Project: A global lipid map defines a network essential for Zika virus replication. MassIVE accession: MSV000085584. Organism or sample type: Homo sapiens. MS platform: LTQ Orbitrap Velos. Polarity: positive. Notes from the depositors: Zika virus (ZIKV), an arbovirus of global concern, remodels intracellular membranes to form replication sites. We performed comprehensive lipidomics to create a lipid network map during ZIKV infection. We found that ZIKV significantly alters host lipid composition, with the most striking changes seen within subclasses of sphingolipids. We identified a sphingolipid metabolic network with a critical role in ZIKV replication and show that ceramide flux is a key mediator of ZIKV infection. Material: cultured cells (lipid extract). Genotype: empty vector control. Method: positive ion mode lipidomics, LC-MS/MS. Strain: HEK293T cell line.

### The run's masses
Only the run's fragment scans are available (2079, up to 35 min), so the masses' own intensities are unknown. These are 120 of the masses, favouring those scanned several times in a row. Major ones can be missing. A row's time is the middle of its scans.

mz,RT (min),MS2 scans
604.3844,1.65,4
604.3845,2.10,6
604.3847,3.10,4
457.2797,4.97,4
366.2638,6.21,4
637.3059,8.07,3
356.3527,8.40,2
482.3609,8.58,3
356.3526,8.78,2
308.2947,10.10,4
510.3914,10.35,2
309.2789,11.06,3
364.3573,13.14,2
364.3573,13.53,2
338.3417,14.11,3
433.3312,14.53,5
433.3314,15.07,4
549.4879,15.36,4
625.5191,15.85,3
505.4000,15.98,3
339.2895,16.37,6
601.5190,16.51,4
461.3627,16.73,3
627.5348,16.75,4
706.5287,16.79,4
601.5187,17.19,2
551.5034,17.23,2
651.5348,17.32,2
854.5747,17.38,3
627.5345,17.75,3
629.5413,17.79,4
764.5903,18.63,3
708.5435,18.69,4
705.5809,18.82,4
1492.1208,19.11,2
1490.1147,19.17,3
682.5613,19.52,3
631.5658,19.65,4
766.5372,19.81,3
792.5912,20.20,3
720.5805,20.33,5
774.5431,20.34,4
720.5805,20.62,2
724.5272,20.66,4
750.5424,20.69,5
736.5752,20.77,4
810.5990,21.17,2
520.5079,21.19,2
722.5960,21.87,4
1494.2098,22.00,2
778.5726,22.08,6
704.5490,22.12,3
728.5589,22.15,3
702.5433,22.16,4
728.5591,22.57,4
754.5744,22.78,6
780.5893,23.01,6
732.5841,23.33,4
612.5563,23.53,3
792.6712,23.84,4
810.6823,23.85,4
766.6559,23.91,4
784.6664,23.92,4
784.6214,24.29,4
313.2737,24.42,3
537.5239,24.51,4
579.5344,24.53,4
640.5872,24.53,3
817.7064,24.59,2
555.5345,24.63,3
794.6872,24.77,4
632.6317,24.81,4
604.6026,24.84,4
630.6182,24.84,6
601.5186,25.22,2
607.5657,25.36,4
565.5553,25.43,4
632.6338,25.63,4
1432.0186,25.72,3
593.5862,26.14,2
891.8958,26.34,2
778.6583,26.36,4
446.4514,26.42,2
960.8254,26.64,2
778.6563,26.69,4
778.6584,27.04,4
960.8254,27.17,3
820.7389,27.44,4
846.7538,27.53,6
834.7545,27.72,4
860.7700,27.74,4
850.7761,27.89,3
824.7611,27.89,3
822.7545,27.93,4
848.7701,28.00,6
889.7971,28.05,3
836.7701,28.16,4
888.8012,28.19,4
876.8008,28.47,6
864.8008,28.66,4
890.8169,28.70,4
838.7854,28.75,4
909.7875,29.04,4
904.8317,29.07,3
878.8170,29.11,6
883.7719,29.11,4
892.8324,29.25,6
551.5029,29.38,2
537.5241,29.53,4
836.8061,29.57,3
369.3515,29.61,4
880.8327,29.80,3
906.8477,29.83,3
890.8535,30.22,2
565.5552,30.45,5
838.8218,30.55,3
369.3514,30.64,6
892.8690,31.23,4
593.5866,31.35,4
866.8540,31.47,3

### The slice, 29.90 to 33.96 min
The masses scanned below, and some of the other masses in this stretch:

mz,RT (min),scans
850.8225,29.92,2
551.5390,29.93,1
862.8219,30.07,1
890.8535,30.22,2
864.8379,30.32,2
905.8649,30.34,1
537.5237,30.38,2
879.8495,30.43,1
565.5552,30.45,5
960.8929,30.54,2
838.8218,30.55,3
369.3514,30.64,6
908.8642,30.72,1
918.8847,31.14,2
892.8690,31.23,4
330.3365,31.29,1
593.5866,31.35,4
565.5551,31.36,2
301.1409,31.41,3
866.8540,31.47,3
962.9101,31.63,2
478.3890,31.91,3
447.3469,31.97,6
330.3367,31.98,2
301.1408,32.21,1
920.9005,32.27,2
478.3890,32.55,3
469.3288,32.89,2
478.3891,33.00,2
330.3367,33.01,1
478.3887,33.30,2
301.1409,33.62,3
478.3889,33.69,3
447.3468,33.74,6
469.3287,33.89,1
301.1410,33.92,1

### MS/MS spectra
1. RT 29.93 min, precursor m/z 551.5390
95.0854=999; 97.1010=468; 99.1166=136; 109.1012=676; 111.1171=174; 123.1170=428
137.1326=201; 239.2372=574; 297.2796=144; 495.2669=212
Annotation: C36H71O3+ fits the precursor's mass; [M+H]+ of C36H70O3. Structure not assigned.
Assigned peaks: 297.2796 C19H37O2+; 239.2372 C16H31O+; 137.1326 C10H17+; 123.1170 C9H15+; 111.1171 C8H15+; 109.1012 C8H13+; 99.1166 C7H15+; 97.1010 C7H13+; 95.0854 C7H11+

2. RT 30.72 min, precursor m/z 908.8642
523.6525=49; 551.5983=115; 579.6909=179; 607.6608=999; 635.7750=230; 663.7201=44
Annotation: The ion is C57H114NO6+. Class: Glycerolipids.

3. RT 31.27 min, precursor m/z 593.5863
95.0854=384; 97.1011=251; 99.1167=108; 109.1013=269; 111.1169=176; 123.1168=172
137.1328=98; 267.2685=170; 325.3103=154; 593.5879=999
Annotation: Candidate ion formulas, none certain: C39H77O3+ 0.79. Top candidate: [M+H]+ of C39H76O3. Under C39H77O3+: assigned ions: 325.3103 C21H41O2+, 267.2685 C18H35O+, 137.1328 C10H17+, 123.1168 C9H15+, 111.1169 C8H15+, 109.1013 C8H13+, 99.1167 C7H15+, 97.1011 C7H13+, 95.0854 C7H11+. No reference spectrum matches.

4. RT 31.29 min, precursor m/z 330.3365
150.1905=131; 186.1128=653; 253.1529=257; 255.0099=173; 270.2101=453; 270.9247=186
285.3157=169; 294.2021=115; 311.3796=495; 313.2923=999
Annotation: Tentative composition C20H44NO2+. Some main peaks are unassigned, so the spectrum may be mixed.

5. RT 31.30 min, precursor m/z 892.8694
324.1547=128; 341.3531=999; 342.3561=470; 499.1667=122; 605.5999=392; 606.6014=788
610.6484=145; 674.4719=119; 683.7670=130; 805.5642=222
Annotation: Tentative composition C57H114NO5+. A better scan would help confirm this.

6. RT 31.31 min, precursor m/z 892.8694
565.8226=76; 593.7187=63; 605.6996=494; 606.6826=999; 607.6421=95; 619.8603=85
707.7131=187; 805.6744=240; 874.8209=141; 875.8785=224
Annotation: Tentative composition C57H114NO5+.

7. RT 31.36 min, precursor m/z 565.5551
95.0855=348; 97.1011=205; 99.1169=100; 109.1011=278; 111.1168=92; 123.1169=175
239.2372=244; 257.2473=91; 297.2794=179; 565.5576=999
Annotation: Candidate ion formulas, none certain: C37H73O3+ 0.77. Top candidate: [M+H]+ of C37H72O3. Under C37H73O3+: peaks explained: 297.2794 C19H37O2+, 257.2473 C16H33O2+, 239.2372 C16H31O+, 123.1169 C9H15+, 111.1168 C8H15+, 109.1011 C8H13+, 99.1169 C7H15+, 97.1011 C7H13+, 95.0855 C7H11+. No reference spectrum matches.

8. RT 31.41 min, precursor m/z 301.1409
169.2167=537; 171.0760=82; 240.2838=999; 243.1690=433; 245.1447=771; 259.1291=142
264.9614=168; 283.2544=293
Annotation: Tentative composition C16H22NaO4+. A better scan would help confirm this. Some main peaks are unassigned, so the spectrum may be mixed.

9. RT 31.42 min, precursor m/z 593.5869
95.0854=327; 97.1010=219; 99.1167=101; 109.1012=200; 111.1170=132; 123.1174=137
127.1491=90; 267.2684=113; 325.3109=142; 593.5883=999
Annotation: Candidate ion formulas, none certain: C39H77O3+ 0.70. Top candidate: [M+H]+ of C39H76O3. Under C39H77O3+: fragment formulas: 325.3109 C21H41O2+, 267.2684 C18H35O+, 127.1491 C9H19+, 123.1174 C9H15+, 111.1170 C8H15+, 109.1012 C8H13+, 99.1167 C7H15+, 97.1010 C7H13+, 95.0854 C7H11+. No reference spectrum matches.

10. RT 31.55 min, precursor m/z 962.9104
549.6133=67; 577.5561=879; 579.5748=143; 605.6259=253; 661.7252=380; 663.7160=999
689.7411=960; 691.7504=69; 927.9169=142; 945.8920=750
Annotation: Tentative composition C61H120NO6+. Class: Glycerolipids.
Assigned peaks: 661.7252 C46H93O+; 605.6259 C41H81O2+; 577.5561 C38H73O3+

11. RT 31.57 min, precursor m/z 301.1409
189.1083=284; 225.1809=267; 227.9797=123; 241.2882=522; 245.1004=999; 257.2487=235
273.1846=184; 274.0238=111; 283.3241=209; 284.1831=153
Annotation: Tentative composition C16H22NaO4+. A better scan would help confirm this.

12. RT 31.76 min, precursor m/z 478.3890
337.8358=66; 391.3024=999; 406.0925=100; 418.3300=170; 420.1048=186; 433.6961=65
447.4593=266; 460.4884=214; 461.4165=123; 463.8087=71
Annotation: Tentative composition C29H52NO4+. Some main peaks are unassigned, so the spectrum may be mixed.

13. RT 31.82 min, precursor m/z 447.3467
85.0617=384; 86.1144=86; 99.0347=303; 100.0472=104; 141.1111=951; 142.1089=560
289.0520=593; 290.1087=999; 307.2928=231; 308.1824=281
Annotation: Tentative composition C28H47O4+. Some main peaks are unassigned, so the spectrum may be mixed.

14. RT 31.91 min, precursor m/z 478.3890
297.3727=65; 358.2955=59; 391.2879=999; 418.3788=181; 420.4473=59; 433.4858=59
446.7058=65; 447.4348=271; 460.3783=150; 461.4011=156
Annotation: Tentative composition C29H52NO4+.

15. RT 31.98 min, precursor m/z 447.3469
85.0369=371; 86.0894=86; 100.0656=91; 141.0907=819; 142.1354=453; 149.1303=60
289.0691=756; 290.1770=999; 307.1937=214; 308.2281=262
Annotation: Tentative composition C28H47O4+. Some main peaks are unassigned, so the spectrum may be mixed.

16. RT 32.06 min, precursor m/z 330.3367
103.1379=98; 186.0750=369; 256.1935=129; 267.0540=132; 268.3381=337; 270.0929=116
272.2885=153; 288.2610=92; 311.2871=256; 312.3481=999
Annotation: Tentative composition C20H44NO2+. A better scan would help confirm this.

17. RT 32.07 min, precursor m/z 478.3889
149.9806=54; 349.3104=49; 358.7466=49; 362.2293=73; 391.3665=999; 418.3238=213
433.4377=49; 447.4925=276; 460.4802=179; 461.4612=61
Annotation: Tentative composition C29H52NO4+. A better scan would help confirm this.

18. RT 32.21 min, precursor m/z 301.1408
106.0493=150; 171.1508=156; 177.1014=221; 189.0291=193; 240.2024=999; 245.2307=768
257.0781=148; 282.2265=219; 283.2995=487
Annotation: Tentative composition C16H22NaO4+. A better scan would help confirm this. Some main peaks are unassigned, so the spectrum may be mixed.

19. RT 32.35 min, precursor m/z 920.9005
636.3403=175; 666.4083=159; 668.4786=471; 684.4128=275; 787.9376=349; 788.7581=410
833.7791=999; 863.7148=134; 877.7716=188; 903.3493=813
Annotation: Tentative composition C59H118NO5+. A better scan would help confirm this.

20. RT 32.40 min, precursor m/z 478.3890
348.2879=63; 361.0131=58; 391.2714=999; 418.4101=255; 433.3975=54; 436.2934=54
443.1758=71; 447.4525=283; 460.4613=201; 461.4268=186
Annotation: Tentative composition C29H52NO4+.

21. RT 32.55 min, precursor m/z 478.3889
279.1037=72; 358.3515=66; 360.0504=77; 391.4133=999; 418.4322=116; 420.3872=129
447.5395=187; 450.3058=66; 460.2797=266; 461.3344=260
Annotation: Tentative composition C29H52NO4+. Some main peaks are unassigned, so the spectrum may be mixed.

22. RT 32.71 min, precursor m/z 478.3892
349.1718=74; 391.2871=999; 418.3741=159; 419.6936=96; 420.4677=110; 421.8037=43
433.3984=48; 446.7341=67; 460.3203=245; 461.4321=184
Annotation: Tentative composition C29H52NO4+. A better scan would help confirm this.

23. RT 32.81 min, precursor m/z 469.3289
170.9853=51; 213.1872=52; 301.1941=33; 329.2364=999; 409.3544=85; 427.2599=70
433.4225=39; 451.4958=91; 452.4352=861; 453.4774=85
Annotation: Tentative composition C28H46NaO4+. This ion alone may not settle the call.

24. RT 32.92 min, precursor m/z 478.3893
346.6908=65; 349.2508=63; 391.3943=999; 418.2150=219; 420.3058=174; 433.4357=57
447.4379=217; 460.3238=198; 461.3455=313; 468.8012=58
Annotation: Tentative composition C29H52NO4+.

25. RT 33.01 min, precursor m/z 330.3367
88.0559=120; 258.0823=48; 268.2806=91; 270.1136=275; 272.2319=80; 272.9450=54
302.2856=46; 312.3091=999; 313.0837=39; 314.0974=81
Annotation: Tentative composition C20H44NO2+. Some main peaks are unassigned, so the spectrum may be mixed.

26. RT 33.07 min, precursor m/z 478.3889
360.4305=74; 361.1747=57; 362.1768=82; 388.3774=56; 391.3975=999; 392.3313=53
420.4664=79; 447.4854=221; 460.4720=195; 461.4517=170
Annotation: Tentative composition C29H52NO4+. Some main peaks are unassigned, so the spectrum may be mixed.

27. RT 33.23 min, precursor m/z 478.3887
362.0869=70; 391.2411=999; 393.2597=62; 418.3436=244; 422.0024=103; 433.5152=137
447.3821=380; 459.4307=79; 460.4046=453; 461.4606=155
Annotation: Tentative composition C29H52NO4+. Some main peaks are unassigned, so the spectrum may be mixed.

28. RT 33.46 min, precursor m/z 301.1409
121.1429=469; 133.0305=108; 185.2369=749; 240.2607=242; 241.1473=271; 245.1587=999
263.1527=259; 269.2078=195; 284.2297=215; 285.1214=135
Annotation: The ion is C16H22NaO4+. A better scan would help confirm this. Some main peaks are unassigned, so the spectrum may be mixed.

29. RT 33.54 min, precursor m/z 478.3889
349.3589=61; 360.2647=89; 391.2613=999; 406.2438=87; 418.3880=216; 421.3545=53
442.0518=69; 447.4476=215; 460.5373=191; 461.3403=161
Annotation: Tentative composition C29H52NO4+. A better scan would help confirm this. Some main peaks are unassigned, so the spectrum may be mixed.

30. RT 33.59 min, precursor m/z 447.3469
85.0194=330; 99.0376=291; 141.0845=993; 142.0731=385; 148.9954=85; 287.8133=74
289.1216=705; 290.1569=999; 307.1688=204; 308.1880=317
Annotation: Tentative composition C28H47O4+. A better scan would help confirm this. Some main peaks are unassigned, so the spectrum may be mixed.

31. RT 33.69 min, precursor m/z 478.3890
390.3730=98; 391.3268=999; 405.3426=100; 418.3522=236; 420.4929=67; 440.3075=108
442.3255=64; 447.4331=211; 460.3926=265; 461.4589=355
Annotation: Tentative composition C29H52NO4+. A better scan would help confirm this.

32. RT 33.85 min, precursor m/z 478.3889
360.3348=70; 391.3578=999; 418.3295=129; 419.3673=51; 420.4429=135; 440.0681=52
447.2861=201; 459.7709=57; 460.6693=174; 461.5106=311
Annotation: Tentative composition C29H52NO4+.
Possible structures for C29H53NO5 [M+H-H2O]+ (probability): Orlistat, CCCCCCCCCCCC(CC1OC(=O)C1CCCCCC)OC(=O)C(CC(C)C)NC=O: 0.28; something else: 0.72
Assigned peaks: 391.3578 C26H47O2+ (loss of C3H5NO2)

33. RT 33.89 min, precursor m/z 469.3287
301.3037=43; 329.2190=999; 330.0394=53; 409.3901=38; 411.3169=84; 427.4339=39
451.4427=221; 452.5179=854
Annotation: Tentative composition C28H46NaO4+. This ion alone may not settle the call.

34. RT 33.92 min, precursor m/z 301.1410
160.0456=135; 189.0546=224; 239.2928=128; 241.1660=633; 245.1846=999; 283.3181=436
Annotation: Tentative composition C16H22NaO4+. A better scan would help confirm this.

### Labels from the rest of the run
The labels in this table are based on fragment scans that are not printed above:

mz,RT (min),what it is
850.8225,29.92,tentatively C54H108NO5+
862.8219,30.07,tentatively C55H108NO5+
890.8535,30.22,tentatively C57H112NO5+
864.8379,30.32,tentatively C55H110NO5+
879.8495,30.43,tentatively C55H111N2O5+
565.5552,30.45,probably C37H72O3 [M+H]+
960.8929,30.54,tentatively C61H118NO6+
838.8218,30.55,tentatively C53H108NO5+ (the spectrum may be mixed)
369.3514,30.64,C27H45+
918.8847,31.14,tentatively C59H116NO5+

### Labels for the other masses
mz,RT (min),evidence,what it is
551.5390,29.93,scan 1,probably C36H70O3 [M+H]+
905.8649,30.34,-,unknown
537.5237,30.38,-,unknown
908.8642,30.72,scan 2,C57H114NO6+
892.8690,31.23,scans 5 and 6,tentatively C57H114NO5+
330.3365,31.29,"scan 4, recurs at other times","tentatively C20H44NO2+ (the spectrum may be mixed) (perhaps background, or a peak's tail)"
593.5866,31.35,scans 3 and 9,unknown
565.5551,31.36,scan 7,unknown
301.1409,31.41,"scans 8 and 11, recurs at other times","tentatively C16H22NaO4+ (the spectrum may be mixed) (perhaps background, or a peak's tail)"
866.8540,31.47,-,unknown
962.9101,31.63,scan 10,tentatively C61H120NO6+
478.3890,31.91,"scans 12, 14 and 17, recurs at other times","tentatively C29H52NO4+ (the spectrum may be mixed) (perhaps background, or a peak's tail)"
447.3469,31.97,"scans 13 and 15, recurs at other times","tentatively C28H47O4+ (the spectrum may be mixed) (perhaps background, or a peak's tail)"
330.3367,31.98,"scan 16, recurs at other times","tentatively C20H44NO2+ (perhaps background, or a peak's tail)"
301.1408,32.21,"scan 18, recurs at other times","tentatively C16H22NaO4+ (the spectrum may be mixed) (perhaps background, or a peak's tail)"
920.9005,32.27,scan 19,tentatively C59H118NO5+
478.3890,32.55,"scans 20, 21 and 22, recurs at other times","tentatively C29H52NO4+ (perhaps background, or a peak's tail)"
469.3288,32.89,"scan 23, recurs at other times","tentatively C28H46NaO4+ (perhaps background, or a peak's tail)"
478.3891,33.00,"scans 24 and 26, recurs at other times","tentatively C29H52NO4+ (perhaps background, or a peak's tail)"
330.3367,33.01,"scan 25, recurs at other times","tentatively C20H44NO2+ (the spectrum may be mixed) (perhaps background, or a peak's tail)"
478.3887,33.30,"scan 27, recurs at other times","tentatively C29H52NO4+ (the spectrum may be mixed) (perhaps background, or a peak's tail)"
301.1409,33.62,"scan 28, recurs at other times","probably C16H22NaO4+ (the spectrum may be mixed) (perhaps background, or a peak's tail)"
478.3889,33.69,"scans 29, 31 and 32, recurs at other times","tentatively C29H52NO4+ (the spectrum may be mixed) (perhaps background, or a peak's tail)"
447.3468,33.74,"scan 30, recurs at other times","tentatively C28H47O4+ (the spectrum may be mixed) (perhaps background, or a peak's tail)"
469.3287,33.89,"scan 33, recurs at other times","tentatively C28H46NaO4+ (perhaps background, or a peak's tail)"
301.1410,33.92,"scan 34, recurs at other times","tentatively C16H22NaO4+ (perhaps background, or a peak's tail)"